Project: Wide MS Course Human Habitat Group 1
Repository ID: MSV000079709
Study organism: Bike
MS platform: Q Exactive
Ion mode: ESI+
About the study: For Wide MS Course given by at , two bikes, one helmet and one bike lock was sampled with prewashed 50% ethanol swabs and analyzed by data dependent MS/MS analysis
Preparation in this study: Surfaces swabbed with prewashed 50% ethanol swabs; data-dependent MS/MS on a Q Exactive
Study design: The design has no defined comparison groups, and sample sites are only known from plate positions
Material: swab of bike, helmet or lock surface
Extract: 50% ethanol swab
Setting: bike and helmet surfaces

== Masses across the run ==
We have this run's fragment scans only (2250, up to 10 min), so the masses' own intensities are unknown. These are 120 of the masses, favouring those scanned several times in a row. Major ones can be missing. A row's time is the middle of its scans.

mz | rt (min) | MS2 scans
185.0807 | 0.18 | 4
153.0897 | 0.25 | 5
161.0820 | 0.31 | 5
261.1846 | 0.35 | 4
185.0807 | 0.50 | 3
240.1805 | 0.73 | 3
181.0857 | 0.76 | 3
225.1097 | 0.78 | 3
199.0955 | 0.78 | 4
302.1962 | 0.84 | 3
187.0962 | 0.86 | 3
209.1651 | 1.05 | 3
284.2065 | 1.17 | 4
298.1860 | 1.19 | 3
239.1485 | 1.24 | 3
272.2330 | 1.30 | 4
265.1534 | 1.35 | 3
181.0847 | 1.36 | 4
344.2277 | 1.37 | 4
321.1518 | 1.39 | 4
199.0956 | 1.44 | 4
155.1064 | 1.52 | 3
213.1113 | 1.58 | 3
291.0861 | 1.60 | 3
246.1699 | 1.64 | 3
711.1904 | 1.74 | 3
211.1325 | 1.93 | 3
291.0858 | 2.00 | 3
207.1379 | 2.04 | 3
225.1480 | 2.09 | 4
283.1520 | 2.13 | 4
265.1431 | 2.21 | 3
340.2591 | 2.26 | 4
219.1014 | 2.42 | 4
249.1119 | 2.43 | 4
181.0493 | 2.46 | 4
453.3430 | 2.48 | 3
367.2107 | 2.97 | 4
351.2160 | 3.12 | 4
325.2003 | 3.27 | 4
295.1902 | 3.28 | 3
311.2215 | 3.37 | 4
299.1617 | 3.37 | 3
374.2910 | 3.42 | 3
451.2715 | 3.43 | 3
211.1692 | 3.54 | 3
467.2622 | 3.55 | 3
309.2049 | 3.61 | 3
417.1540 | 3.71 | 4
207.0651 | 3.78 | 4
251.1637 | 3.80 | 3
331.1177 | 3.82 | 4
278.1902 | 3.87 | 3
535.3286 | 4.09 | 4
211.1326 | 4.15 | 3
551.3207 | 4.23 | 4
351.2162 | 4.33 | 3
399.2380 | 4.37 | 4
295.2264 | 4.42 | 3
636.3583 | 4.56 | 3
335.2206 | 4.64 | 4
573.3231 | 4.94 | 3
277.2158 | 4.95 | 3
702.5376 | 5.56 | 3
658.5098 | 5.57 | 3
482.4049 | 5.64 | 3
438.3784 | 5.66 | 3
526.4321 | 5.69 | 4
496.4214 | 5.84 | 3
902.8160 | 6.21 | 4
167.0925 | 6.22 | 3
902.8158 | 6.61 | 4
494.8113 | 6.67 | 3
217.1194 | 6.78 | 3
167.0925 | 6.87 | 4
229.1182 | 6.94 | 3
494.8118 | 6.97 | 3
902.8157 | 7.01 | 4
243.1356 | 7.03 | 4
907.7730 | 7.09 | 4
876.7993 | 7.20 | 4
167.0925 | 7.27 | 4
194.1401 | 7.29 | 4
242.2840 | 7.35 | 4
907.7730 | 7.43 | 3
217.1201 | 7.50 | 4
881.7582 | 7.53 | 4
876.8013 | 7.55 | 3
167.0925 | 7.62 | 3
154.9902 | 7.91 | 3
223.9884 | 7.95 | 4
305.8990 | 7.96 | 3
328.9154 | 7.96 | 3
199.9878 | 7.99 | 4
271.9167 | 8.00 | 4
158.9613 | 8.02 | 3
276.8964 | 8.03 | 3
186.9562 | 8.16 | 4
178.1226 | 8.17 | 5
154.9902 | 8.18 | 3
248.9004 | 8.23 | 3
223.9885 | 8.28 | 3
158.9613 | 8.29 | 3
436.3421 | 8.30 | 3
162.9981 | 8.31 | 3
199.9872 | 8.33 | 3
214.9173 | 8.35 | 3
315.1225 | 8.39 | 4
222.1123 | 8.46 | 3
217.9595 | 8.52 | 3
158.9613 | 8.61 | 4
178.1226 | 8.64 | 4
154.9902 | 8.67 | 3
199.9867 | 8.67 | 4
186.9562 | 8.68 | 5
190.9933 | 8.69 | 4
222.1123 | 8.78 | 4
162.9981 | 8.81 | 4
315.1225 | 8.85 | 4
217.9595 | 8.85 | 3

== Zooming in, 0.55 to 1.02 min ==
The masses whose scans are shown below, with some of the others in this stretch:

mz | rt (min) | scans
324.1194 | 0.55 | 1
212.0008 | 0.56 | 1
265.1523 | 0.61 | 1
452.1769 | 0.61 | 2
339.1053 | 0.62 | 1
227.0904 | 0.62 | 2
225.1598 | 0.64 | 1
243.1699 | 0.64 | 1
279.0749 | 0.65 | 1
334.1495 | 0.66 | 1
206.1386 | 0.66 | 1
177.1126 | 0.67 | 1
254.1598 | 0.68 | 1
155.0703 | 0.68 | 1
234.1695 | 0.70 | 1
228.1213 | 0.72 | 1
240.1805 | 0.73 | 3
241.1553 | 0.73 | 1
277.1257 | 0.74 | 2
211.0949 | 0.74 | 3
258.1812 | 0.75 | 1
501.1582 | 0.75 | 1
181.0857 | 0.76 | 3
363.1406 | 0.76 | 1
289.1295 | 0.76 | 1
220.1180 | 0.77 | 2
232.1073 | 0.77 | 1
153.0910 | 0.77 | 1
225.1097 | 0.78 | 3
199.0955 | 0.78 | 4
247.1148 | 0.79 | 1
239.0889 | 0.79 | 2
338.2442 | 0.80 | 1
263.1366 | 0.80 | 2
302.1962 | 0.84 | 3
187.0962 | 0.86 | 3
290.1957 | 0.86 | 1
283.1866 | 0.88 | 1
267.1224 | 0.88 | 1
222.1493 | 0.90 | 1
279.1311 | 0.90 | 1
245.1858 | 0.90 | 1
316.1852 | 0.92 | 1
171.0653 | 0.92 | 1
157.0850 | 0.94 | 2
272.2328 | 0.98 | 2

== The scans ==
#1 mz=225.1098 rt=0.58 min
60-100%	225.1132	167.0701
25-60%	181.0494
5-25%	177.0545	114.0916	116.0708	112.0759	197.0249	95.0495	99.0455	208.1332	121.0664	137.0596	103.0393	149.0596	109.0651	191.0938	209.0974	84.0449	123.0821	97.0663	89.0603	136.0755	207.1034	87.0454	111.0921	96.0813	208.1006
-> Fragments with one fitting formula: 116.0708 C5H10NO2+, 114.0916 C6H12NO+, 103.0393 C4H7O3+, 96.0813 C6H10N+, 89.0603 C4H9O2+.

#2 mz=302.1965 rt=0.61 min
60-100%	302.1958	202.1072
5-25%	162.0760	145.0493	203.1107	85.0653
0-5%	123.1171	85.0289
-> [M+H]+ of C15H27NO5, probably CC1(C)CC(O)CC(C)(C)N1CCOC(=O)CCC(=O)O. (p = 0.72).
Peaks: m/z 302.1958 C15H28NO5+ precursor; m/z 202.1072 C9H16NO4+; m/z 162.0760 C6H12NO4+; m/z 145.0493 C6H9O4+ from *CCOC(=O)CCC(=O)O; m/z 123.1171 C9H15+; m/z 85.0653 C5H9O+; m/z 85.0289 C4H5O2+
Structure candidates for C15H27NO5 [M+H]+, most likely first: CC1(C)CC(O)CC(C)(C)N1CCOC(=O)CCC(=O)O 0.72; other 0.28

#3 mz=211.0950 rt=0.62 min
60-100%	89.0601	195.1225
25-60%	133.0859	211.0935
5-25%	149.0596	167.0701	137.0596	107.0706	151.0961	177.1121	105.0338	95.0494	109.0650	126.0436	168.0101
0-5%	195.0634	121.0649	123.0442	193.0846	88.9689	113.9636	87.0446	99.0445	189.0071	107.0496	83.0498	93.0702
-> Fragments with one fitting formula: 133.0859 C6H13O3+, 109.0650 C7H9O+, 107.0706 C4H11O3+, 95.0494 C6H7O+, 89.0601 C4H9O2+.

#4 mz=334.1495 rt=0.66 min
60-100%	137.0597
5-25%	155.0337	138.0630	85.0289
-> Likely 2-Hydroxy-4-(2-hydroxyethyl)phenyl-beta-D-glucopyranoside, OCCc1ccc(OC2OC(CO)C(O)C(O)C2O)c(O)c1 or a close isomer (C14H20O8, [M+NH4]+). (p = 0.74). Class: Organooxygen compounds.
Peaks: m/z 155.0337 C7H7O4+; m/z 137.0597 C8H9O2+; m/z 85.0289 C4H5O2+
Structure candidates for C14H20O8 [M+NH4]+, most likely first: 2-Hydroxy-4-(2-hydroxyethyl)phenyl-beta-D-glucopyranoside, OCCc1ccc(OC2OC(CO)C(O)C(O)C2O)c(O)c1 0.11; Hydroxytyrosol 1-O-glucoside, OCC1OC(OCCc2ccc(O)c(O)c2)C(O)C(O)C1O 0.08; Cimidahurinine, OCCc1ccc(O)c(OC2OC(CO)C(O)C(O)C2O)c1 0.05; other 0.76

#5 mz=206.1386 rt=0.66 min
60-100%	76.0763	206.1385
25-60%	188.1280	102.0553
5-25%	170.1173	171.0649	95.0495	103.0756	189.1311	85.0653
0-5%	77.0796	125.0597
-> C9H19NO4, seen as [M+H]+. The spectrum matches Dexpanthenol, CC(C)(CO)C(O)C(=O)NCCCO (MSI level 2).
Peaks: m/z 206.1385 C9H20NO4+ precursor; m/z 188.1280 C9H18NO3+ (loss of H2O); m/z 170.1173 C9H16NO2+ (loss of 2 H2O); m/z 103.0756 C5H11O2+ from *C(O)C(C)(C)CO; m/z 102.0553 C4H8NO2+ from *C(=O)NCCCO; m/z 95.0495 C6H7O+; m/z 85.0653 C5H9O+; m/z 76.0763 C3H10NO+

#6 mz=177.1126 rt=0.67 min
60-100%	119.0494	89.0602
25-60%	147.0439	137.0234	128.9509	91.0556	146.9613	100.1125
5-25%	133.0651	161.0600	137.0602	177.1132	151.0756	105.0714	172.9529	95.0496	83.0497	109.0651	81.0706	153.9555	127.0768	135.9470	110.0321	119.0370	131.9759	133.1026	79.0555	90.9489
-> Best ion formula, uncertain: C8H17O4+. Some main peaks are unassigned, so the spectrum may be mixed.

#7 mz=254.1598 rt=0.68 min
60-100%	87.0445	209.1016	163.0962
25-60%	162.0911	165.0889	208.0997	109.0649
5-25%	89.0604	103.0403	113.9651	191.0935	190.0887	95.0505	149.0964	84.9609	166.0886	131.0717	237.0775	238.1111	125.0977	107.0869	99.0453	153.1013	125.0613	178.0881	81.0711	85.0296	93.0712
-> Best ion formula, uncertain: C10H24NO6+.

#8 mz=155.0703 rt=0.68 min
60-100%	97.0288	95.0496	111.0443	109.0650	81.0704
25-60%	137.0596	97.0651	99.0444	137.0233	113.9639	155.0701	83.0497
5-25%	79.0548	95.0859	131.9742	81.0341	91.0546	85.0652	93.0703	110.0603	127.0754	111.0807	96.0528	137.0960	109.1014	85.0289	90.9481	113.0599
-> Ion formula C8H11O3+; adduct and structure open. (p = 1.00).
Peaks: m/z 155.0701 C8H11O3+ precursor; m/z 137.0596 C8H9O2+ (loss of H2O); m/z 127.0754 C7H11O2+ (loss of CO); m/z 113.0599 C6H9O2+ (loss of C2H2O); m/z 111.0807 C7H11O+ (loss of CO2); m/z 111.0443 C6H7O2+ (loss of C2H4O); m/z 109.0650 C7H9O+ (loss of CH2O2); m/z 99.0444 C5H7O2+ (loss of C3H4O); m/z 97.0651 C6H9O+ (loss of C2H2O2); m/z 97.0288 C5H5O2+ (loss of C3H6O); m/z 95.0496 C6H7O+ (loss of C2H4O2); m/z 93.0703 C7H9+ (loss of CH2O3); m/z 91.0546 C7H7+ (loss of CH2O2 + H2O); m/z 85.0652 C5H9O+ (loss of C3H2O2); m/z 85.0289 C4H5O2+ (loss of C4H6O); m/z 83.0497 C5H7O+ (loss of C3H4O2); m/z 81.0704 C6H9+ (loss of C2H2O3); m/z 81.0341 C5H5O+ (loss of C3H6O2); m/z 79.0548 C6H7+ (loss of C2H4O3)

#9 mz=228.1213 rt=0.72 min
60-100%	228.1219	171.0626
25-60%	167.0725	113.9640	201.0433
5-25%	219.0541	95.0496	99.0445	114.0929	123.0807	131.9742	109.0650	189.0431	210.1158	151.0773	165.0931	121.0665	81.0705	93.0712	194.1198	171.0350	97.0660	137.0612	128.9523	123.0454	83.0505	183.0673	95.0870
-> Ion formula C9H19NNaO4+; adduct and structure open. Another ion of the same compound would help confirm this.

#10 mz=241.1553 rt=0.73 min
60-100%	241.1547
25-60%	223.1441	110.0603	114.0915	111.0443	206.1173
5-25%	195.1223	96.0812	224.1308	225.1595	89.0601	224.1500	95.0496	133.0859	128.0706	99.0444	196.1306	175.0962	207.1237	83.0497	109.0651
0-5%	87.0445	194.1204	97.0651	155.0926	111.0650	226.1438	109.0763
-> Ion C12H21N2O3+, likely [M+H]+ of C12H20N2O3; structure open. (p = 0.73).
Peaks: m/z 241.1547 C12H21N2O3+ precursor; m/z 223.1441 C12H19N2O2+ (loss of H2O); m/z 206.1173 C12H16NO2+ (loss of H2O + NH3); m/z 128.0706 C6H10NO2+; m/z 114.0915 C6H12NO+; m/z 111.0443 C6H7O2+; m/z 110.0603 C6H8NO+; m/z 109.0763 C6H9N2+; m/z 109.0651 C7H9O+; m/z 99.0444 C5H7O2+; m/z 97.0651 C6H9O+; m/z 96.0812 C6H10N+; m/z 95.0496 C6H7O+; m/z 87.0445 C4H7O2+; m/z 83.0497 C5H7O+

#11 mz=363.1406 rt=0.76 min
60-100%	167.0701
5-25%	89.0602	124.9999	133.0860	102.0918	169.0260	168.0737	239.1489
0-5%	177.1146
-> Ion C12H28O10P+, likely [M+H]+ of C12H27O10P; structure open. (p = 0.82). Class: Organic phosphoric acids and derivatives.
Peaks: m/z 239.1489 C10H23O6+; m/z 169.0260 C4H10O5P+; m/z 167.0701 C9H11O3+; m/z 133.0860 C6H13O3+; m/z 124.9999 C2H6O4P+; m/z 89.0602 C4H9O2+
Structure candidates for C12H27O10P [M+H]+, most likely first: hexaethylene glycol monophosphate, O=P(O)(O)OCCOCCOCCOCCOCCOCCO 0.45; bis[2-[2-(2-hydroxyethoxy)ethoxy]ethyl] hydrogen phosphate, O=P(O)(OCCOCCOCCO)OCCOCCOCCO 0.04; other 0.51

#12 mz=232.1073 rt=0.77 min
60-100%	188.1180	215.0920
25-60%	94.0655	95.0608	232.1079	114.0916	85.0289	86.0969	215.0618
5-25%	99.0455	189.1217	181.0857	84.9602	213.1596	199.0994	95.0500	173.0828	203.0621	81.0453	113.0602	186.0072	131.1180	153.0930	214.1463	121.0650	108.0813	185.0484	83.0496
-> Best ion formula, uncertain: C12H14N3O2+. This spectrum alone may not be enough to confirm it. (p = 0.82).
Peaks: m/z 232.1079 C12H14N3O2+ precursor; m/z 188.1180 C11H14N3+ (loss of CO2); m/z 181.0857 C8H11N3O2+•; m/z 173.0828 C11H11NO+•; m/z 121.0650 C8H9O+; m/z 113.0602 C6H9O2+; m/z 108.0813 C7H10N+; m/z 95.0608 C5H7N2+; m/z 95.0500 C6H7O+; m/z 94.0655 C6H8N+; m/z 85.0289 C4H5O2+; m/z 83.0496 C5H7O+; m/z 81.0453 C4H5N2+

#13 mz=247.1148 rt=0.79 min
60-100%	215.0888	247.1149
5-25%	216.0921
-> Neutral losses: CH4O to 215.0888. Formula candidates: C15H19OS+, score 0.38; C9H20NaO6+, score 0.11.

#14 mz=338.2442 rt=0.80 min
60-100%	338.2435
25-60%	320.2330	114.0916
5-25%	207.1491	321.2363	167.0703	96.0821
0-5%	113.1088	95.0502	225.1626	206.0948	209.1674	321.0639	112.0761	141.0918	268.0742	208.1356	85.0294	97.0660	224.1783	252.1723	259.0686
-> Formula candidates: C18H32N3O3+, score 0.80. Top candidate: [M+H]+ of C18H31N3O3. Under C18H32N3O3+: peaks explained: 320.2330 C18H30N3O2+, 207.1491 C12H19N2O+, 167.0703 C9H11O3+, 141.0918 C8H13O2+, 114.0916 C6H12NO+, 112.0761 C6H10NO+, 95.0502 C6H7O+, 85.0294 C4H5O2+.

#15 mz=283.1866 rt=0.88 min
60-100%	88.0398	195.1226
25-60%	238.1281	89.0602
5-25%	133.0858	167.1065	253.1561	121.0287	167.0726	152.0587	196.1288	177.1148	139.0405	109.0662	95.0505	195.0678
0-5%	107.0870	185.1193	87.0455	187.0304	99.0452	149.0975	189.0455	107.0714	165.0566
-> Fragments with one fitting formula: 89.0602 C4H9O2+. Formula candidates: C11H27N2O6+, score 0.09.

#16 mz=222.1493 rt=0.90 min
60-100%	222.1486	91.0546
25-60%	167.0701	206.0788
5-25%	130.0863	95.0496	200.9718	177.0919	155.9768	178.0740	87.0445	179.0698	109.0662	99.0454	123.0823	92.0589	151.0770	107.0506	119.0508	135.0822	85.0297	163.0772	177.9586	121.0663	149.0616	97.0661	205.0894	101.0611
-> Best ion formula, uncertain: C13H20NO2+. This spectrum alone may not be enough to confirm it. (p = 0.57).
Peaks: m/z 222.1486 C13H20NO2+ precursor; m/z 177.0919 C11H13O2+ (loss of C2H7N); m/z 130.0863 C6H12NO2+ (loss of C7H8); m/z 95.0496 C6H7O+; m/z 91.0546 C7H7+; m/z 87.0445 C4H7O2+

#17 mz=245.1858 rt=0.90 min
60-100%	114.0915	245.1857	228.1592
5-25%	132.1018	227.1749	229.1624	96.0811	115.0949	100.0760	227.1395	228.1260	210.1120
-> [M+H]+ of C12H24N2O3, probably N-(6-aminohexanoyl)-6-aminohexanoic acid, NCCCCCC(=O)NCCCCCC(=O)O. (p = 0.73). Class: Fatty Acyls.
Peaks: m/z 245.1857 C12H25N2O3+ precursor; m/z 228.1592 C12H22NO3+ (loss of NH3); m/z 227.1749 C12H23N2O2+ (loss of H2O); m/z 132.1018 C6H14NO2+ from *NCCCCCC(=O)O; m/z 114.0915 C6H12NO+ from *C(=O)CCCCCN; m/z 100.0760 C5H10NO+; m/z 96.0811 C6H10N+
Structure candidates for C12H24N2O3 [M+H]+, most likely first: N-(6-aminohexanoyl)-6-aminohexanoic acid, NCCCCCC(=O)NCCCCCC(=O)O 0.73; other 0.27

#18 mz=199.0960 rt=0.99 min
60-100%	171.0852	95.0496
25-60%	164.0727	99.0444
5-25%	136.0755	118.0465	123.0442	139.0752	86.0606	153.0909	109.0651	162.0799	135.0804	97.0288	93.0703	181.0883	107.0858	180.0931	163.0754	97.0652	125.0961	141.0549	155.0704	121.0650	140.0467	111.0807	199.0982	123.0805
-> Ion C10H15O4+, likely [M+H]+ of C10H14O4; structure open. A better scan would help confirm this. (p = 0.90).
Peaks: m/z 199.0982 C10H15O4+ precursor; m/z 163.0754 C10H11O2+ (loss of 2 H2O); m/z 155.0704 C8H11O3+ (loss of C2H4O); m/z 153.0909 C9H13O2+ (loss of CH2O2); m/z 141.0549 C7H9O3+ (loss of C3H6O); m/z 140.0467 C7H8O3+•; m/z 139.0752 C8H11O2+ (loss of C2H4O2); m/z 125.0961 C8H13O+ (loss of C2H2O3); m/z 123.0442 C7H7O2+ (loss of C3H8O2); m/z 121.0650 C8H9O+ (loss of C2H6O3); m/z 111.0807 C7H11O+ (loss of C3H4O3); m/z 109.0651 C7H9O+ (loss of C3H6O3); m/z 107.0858 C8H11+ (loss of C2H4O4); m/z 99.0444 C5H7O2+; m/z 97.0652 C6H9O+; m/z 97.0288 C5H5O2+; m/z 95.0496 C6H7O+; m/z 93.0703 C7H9+

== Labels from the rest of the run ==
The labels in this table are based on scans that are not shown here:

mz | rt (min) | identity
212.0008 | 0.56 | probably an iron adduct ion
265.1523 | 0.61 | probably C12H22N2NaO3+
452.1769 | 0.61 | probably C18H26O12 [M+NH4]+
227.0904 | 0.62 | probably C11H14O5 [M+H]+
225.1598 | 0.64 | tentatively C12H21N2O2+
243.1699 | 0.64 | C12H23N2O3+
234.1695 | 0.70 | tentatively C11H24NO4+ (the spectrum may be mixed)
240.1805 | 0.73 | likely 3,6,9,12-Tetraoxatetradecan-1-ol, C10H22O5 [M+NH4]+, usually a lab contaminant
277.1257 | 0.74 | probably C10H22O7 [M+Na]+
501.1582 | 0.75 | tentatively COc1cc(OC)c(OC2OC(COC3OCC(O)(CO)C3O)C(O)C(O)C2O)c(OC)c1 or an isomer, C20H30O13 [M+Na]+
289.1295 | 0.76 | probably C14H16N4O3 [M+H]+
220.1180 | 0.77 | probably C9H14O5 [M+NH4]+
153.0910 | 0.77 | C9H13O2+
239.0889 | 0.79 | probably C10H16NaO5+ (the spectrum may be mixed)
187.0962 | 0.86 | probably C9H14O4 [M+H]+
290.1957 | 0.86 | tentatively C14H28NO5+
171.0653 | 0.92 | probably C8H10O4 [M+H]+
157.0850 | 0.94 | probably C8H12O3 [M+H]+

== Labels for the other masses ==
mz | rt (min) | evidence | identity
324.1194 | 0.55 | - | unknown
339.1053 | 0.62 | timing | probably [M+Na]+ of the molecule that gives 334.1495 (C14H20O8)
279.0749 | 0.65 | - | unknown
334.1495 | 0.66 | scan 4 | likely 2-Hydroxy-4-(2-hydroxyethyl)phenyl-beta-D-glucopyranoside or an isomer, C14H20O8 [M+NH4]+
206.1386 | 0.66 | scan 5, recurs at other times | putatively Dexpanthenol, C9H19NO4 [M+H]+ (perhaps background, or a peak's tail)
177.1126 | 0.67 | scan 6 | tentatively C8H17O4+ (the spectrum may be mixed)
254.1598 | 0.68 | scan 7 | tentatively C10H24NO6+
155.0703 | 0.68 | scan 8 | C8H11O3+
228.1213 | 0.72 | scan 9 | probably C9H19NNaO4+
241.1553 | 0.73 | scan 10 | probably C12H20N2O3 [M+H]+
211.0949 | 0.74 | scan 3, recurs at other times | unknown (perhaps background, or a peak's tail)
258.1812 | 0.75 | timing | probably [M+NH4]+ of the molecule that gives 241.1553 (C12H20N2O3)
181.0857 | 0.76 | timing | probably [M+H-H2O]+ of the molecule that gives 199.0955 (C10H14O4)
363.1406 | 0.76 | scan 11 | probably C12H27O10P [M+H]+
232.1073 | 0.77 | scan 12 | tentatively C12H14N3O2+
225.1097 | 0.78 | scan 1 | unknown
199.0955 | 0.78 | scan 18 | probably C10H14O4 [M+H]+
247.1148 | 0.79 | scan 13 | unknown
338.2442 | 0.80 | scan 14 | unknown
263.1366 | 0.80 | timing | probably [M+Na]+ of the molecule that gives 241.1553 (C12H20N2O3)
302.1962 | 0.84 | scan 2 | likely CC1(C)CC(O)CC(C)(C)N1CCOC(=O)CCC(=O)O, C15H27NO5 [M+H]+, usually a lab contaminant
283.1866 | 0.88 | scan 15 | unknown
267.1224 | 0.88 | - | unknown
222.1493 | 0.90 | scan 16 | tentatively C13H20NO2+
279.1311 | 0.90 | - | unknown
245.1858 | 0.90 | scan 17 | likely N-(6-aminohexanoyl)-6-aminohexanoic acid, C12H24N2O3 [M+H]+, usually a lab contaminant
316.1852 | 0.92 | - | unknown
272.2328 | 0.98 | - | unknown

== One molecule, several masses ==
- At 0.66 min, 2 masses probably come from one molecule, likely 2-Hydroxy-4-(2-hydroxyethyl)phenyl-beta-D-glucopyranoside or an isomer (C14H20O8): 334.1495 [M+NH4]+ and 339.1053 [M+Na]+.
- At 0.73 min, 3 masses probably come from one molecule, C12H20N2O3: 241.1553 [M+H]+, 263.1366 [M+Na]+ and 258.1812 [M+NH4]+.
- At 0.78 min, 2 masses probably come from one molecule, C10H14O4: 199.0955 [M+H]+ and 181.0857 [M+H-H2O]+.